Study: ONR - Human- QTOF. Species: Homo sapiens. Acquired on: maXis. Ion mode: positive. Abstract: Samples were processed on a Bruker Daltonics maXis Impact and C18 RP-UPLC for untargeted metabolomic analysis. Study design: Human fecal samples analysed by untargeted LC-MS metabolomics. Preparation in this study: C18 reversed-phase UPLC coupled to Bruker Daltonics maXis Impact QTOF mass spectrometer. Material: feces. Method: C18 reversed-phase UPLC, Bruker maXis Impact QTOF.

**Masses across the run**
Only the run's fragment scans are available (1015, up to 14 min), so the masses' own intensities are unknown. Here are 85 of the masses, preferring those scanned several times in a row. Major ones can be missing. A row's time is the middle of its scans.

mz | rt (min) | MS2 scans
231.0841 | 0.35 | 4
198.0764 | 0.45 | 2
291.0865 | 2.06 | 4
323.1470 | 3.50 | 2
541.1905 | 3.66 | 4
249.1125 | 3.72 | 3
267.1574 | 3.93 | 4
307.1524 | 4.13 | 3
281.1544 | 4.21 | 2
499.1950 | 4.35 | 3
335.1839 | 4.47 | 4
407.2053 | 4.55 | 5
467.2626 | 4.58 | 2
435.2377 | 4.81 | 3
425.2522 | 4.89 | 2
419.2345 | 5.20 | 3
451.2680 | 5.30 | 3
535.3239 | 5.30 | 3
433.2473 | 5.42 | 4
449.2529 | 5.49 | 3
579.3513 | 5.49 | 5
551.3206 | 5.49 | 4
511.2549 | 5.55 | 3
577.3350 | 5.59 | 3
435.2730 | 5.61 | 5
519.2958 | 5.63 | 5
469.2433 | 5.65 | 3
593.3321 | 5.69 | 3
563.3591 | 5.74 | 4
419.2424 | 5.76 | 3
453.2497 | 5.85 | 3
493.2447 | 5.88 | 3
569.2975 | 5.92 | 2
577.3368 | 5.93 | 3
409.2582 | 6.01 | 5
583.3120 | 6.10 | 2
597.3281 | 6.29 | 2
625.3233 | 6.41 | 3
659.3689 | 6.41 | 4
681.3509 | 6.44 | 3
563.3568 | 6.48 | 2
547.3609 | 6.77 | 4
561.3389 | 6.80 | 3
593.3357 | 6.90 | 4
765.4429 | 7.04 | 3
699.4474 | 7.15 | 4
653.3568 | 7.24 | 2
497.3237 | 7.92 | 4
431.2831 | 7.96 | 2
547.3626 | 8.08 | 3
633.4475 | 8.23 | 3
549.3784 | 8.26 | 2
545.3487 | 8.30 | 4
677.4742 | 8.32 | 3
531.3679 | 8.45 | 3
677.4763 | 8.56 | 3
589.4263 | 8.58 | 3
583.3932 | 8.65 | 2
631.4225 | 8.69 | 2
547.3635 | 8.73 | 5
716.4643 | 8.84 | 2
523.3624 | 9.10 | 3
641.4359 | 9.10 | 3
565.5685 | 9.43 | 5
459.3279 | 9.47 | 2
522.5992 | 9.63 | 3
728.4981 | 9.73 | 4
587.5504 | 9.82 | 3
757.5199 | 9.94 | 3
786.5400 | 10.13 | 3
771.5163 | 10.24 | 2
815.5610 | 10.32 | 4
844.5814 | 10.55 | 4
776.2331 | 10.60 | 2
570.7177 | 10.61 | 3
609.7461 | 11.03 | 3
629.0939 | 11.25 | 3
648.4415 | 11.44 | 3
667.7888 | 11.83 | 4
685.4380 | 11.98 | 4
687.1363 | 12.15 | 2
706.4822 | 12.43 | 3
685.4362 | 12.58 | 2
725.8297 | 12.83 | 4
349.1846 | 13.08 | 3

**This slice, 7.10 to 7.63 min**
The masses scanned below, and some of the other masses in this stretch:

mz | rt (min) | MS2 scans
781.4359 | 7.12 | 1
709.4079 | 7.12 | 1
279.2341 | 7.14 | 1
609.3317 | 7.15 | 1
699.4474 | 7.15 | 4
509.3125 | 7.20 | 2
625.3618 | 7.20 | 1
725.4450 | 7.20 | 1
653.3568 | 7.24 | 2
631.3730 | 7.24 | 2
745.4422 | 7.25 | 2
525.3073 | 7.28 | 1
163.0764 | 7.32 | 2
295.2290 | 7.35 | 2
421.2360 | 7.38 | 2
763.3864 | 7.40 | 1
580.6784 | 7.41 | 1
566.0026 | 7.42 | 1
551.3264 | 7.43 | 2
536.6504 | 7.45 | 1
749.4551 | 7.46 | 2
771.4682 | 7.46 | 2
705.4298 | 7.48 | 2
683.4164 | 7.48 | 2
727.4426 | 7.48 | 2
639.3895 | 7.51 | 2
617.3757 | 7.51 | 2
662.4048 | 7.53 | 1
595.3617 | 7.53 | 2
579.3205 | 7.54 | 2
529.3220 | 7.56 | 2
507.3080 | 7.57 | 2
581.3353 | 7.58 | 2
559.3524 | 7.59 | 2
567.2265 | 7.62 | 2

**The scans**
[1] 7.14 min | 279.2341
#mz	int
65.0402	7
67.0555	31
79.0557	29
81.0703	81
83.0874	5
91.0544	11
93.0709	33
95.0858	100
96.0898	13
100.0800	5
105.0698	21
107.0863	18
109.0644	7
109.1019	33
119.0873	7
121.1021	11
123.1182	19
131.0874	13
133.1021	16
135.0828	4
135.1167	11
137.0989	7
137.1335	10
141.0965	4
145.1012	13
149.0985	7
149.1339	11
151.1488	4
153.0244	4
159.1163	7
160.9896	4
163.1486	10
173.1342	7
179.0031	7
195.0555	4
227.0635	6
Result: C18H30O2, [M+H]+: FA 18:3 or an isomer (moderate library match). The chain is known only by its carbons and double bonds. Class: fatty acid.

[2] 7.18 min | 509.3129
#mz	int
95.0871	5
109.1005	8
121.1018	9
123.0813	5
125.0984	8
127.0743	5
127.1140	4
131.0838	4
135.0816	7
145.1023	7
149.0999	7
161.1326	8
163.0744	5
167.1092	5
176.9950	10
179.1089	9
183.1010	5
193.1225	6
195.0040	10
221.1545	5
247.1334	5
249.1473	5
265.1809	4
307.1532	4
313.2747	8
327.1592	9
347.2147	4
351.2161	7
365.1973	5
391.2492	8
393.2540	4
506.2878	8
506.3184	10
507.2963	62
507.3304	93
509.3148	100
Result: Low-mass fragments fit 125.0984 C8H13O+, 95.0871 C7H11+. Formula: undetermined. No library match.

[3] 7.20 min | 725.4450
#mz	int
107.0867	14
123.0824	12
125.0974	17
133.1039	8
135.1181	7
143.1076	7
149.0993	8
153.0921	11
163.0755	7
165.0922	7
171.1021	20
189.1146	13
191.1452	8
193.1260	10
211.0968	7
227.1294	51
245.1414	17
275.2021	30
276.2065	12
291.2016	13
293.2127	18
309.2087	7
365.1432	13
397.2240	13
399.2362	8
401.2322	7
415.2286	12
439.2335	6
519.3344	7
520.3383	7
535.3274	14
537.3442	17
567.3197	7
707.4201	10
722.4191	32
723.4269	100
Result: Low-mass fragments fit 135.1181 C10H15+, 107.0867 C8H11+. Formula candidates: C46H61O7+, score 0.20; C43H65O7S+, score 0.12. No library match.

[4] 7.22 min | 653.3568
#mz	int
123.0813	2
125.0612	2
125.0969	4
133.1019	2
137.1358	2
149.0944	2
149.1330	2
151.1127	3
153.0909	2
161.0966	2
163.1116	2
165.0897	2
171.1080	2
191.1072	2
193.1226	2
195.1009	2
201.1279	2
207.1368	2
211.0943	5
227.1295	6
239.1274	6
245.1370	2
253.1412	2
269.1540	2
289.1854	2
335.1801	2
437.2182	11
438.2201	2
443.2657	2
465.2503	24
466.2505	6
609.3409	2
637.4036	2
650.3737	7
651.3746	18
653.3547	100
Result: Best ion formula, uncertain: C32H54NaO12+. This ion alone may not settle the call. Confidence 0.66.

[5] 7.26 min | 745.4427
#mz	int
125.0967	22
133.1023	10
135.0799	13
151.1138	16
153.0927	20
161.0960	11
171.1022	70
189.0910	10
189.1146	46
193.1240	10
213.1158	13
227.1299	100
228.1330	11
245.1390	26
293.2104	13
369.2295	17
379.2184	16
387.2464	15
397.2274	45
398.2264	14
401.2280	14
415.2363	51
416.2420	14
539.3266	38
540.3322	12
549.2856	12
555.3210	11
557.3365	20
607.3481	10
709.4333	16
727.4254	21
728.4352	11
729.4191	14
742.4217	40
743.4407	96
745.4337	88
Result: Fragment formulas: 539.3266 C29H47O9+, 415.2363 C21H35O8+, 397.2274 C21H33O7+, 227.1299 C12H19O4+, 189.1146 C9H17O4+, 171.1022 C9H15O3+. Best ion formula, uncertain: C38H65O14+. Confidence 0.50.

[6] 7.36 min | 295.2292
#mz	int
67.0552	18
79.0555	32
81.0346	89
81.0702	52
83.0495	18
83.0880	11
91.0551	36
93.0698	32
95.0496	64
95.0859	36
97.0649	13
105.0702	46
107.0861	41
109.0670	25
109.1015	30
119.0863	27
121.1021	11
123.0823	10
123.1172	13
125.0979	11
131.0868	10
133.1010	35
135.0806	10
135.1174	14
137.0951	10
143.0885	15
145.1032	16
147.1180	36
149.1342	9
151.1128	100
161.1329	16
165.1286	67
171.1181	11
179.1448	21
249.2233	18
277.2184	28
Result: Neutral losses: H2O to 277.2184, CH2O2 to 249.2233. Fragment formulas: 165.1286 C11H17O+, 151.1128 C10H15O+, 81.0346 C5H5O+. Tentatively the lipid FA 18:3;O (C18H30O3, [M+H]+). Confidence 0.52.

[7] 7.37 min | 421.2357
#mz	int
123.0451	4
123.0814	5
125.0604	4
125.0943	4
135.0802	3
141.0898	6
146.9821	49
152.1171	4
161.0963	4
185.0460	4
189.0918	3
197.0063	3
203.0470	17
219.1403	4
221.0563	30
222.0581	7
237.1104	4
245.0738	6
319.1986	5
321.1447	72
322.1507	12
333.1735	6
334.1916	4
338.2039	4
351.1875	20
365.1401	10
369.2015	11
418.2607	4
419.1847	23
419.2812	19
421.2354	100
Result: Assigned product ions: 321.1447 C12H27NaO6P+, 146.9821 C2H5NaO4P+. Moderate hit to Tri(butoxyethyl)phosphate, CCCCOCCOP(=O)(OCCOCCCC)OCCOCCCC; C18H39O7P as [M+Na]+. The formula is firmer than the structure.

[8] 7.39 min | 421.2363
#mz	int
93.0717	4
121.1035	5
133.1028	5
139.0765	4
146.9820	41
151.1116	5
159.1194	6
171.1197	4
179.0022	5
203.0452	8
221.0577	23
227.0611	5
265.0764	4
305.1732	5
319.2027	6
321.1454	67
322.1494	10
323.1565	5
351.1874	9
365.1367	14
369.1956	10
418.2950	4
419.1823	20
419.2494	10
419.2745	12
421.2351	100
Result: Fragments: 321.1454 C12H27NaO6P+, 146.9820 C2H5NaO4P+, 121.1035 C9H13+. Tentatively Tri(butoxyethyl)phosphate, CCCCOCCOP(=O)(OCCOCCCC)OCCOCCCC (C18H39O7P, [M+Na]+). Confidence 0.56. Likely class: Organic phosphoric acids and derivatives.
Chance of each structure for C18H39O7P [M+Na]+: 0.60 Tri(butoxyethyl)phosphate, CCCCOCCOP(=O)(OCCOCCCC)OCCOCCCC; 0.40 none of these

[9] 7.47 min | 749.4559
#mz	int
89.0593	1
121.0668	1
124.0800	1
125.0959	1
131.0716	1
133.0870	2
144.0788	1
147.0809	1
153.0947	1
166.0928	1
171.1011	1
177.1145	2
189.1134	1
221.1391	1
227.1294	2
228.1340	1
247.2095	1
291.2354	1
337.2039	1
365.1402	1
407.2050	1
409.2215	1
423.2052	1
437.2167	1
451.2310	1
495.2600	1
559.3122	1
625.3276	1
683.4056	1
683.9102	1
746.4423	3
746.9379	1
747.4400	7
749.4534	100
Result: Best ion formula, uncertain: C41H65O12+. This scan alone may not settle the call. Confidence 0.54.

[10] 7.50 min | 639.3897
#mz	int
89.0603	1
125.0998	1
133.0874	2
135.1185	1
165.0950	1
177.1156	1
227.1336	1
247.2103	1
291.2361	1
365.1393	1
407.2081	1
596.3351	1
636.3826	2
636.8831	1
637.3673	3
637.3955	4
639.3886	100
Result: Low-mass fragments fit 135.1185 C10H15+, 89.0603 C4H9O2+. Formula: undetermined. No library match.

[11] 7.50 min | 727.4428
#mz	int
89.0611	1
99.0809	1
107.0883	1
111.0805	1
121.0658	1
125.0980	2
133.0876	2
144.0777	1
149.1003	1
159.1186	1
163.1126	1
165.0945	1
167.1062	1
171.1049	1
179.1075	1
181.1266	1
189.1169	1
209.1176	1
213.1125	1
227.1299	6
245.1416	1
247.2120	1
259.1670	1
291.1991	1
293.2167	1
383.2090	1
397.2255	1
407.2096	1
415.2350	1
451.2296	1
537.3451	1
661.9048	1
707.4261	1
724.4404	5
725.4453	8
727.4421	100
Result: Low-mass fragments fit 89.0611 C4H9O2+. Formula: undetermined. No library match.

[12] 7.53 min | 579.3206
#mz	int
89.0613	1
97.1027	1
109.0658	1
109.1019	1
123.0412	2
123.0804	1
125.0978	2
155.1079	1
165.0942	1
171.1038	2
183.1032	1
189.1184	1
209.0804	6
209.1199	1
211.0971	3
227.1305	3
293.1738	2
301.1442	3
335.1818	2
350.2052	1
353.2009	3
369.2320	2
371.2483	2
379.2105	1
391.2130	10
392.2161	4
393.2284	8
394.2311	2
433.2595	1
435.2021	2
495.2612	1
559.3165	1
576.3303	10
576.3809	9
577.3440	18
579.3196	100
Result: Low-mass fragments fit 97.1027 C7H13+, 89.0613 C4H9O2+. Formula: undetermined. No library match.

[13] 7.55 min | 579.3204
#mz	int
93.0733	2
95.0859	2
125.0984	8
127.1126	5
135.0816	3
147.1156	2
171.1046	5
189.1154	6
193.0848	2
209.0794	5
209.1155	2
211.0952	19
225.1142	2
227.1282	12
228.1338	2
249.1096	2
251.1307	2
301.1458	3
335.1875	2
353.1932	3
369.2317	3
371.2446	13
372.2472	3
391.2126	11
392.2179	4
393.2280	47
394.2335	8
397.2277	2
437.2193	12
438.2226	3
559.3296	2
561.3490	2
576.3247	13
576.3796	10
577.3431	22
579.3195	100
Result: Peaks explained: 397.2277 C21H33O7+, 369.2317 C20H33O6+, 249.1096 C12H18NaO4+, 135.0816 C9H11O+, 127.1126 C8H15O+, 125.0984 C8H13O+. Best ion formula, uncertain: C29H48NaO10+.

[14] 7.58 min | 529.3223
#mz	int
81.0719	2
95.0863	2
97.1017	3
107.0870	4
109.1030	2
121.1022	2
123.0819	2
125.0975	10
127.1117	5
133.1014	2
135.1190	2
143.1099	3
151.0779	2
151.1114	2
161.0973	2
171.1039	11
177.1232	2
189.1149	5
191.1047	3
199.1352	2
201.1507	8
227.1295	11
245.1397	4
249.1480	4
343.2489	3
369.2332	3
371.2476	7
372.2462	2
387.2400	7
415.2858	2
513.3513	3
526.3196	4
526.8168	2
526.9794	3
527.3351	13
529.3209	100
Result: Low-mass fragments fit 135.1190 C10H15+, 109.1030 C8H13+, 107.0870 C8H11+, 97.1017 C7H13+, 81.0719 C6H9+. Formula: undetermined. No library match.

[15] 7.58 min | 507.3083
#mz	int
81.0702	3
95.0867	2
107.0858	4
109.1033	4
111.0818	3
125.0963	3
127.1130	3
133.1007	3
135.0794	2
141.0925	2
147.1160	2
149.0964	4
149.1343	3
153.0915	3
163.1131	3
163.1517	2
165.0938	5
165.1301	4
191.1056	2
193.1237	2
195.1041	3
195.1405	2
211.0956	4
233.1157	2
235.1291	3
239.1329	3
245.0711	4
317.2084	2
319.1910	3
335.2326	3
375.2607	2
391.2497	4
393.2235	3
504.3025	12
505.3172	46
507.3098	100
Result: Low-mass fragments fit 149.1343 C11H17+, 109.1033 C8H13+, 95.0867 C7H11+. Formula: undetermined. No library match.

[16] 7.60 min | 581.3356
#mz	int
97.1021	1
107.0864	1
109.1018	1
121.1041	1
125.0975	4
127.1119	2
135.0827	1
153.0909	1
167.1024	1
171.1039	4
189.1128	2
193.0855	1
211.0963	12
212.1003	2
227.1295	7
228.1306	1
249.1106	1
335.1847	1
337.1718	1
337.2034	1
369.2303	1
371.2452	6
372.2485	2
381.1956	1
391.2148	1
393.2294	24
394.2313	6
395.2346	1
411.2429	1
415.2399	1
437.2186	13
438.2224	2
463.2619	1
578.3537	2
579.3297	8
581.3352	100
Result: Peaks explained: 437.2186 C21H34NaO8+, 227.1295 C12H19O4+, 171.1039 C9H15O3+, 125.0975 C8H13O+. Best ion formula, uncertain: C29H50NaO10+.

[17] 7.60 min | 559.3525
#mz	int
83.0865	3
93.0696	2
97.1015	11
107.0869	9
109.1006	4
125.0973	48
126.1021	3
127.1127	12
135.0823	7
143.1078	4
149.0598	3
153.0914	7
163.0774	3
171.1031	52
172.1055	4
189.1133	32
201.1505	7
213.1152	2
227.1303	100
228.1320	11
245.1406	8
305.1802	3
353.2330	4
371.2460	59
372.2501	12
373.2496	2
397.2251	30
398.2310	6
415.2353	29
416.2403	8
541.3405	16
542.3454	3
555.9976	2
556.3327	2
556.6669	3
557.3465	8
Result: Neutral losses: H2O to 541.3405. Peaks explained: 371.2460 C20H35O6+, 227.1303 C12H19O4+, 171.1031 C9H15O3+, 125.0973 C8H13O+. Best ion formula, uncertain: C29H51O10+.

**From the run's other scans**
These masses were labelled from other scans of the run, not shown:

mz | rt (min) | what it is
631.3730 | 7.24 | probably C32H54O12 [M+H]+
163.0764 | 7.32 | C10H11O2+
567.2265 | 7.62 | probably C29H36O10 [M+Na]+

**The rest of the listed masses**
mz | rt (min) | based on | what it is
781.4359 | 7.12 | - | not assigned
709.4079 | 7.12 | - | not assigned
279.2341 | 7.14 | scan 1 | tentatively FA 18:3 or an isomer, C18H30O2 [M+H]+
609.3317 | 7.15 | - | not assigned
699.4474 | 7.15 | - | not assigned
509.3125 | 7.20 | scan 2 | not assigned
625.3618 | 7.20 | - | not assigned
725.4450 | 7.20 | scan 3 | not assigned
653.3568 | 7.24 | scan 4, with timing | probably [M+Na]+ of the molecule that gives 631.3730 (C32H54O12)
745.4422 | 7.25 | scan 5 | tentatively C38H65O14+
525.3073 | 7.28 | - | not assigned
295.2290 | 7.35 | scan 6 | tentatively FA 18:3;O, C18H30O3 [M+H]+
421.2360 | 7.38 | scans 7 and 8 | tentatively Tri(butoxyethyl)phosphate or an isomer, C18H39O7P [M+Na]+, usually a lab contaminant
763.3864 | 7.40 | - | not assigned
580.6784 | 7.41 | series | probably a PEG-type polymer or detergent, in a series with steps of C2H4O
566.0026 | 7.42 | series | probably a PEG-type polymer or detergent, in a series with steps of C2H4O
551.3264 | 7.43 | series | probably a PEG-type polymer or detergent, in a series with steps of C2H4O
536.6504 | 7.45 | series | probably a PEG-type polymer or detergent, in a series with steps of C2H4O
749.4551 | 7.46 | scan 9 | tentatively C41H65O12+, in a PEG-type series, so probably a contaminant
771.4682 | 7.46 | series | probably a PEG-type polymer or detergent, in a series with steps of C2H4O
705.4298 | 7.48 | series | probably a PEG-type polymer or detergent, in a series with steps of C2H4O
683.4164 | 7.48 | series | probably a PEG-type polymer or detergent, in a series with steps of C2H4O
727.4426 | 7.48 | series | probably a PEG-type polymer or detergent, in a series with steps of C2H4O
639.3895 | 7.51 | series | probably a PEG-type polymer or detergent, in a series with steps of C2H4O
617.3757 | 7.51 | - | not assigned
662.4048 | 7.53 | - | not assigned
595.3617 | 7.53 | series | probably a PEG-type polymer or detergent, in a series with steps of C2H4O
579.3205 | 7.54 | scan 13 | tentatively C29H48NaO10+
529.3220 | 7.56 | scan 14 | not assigned
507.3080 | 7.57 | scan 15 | not assigned
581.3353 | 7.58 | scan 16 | tentatively C29H50NaO10+
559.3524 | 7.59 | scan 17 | tentatively C29H51O10+

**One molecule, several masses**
- At 7.24 min, 2 masses probably come from one molecule, C32H54O12: 631.3730 [M+H]+ and 653.3568 [M+Na]+.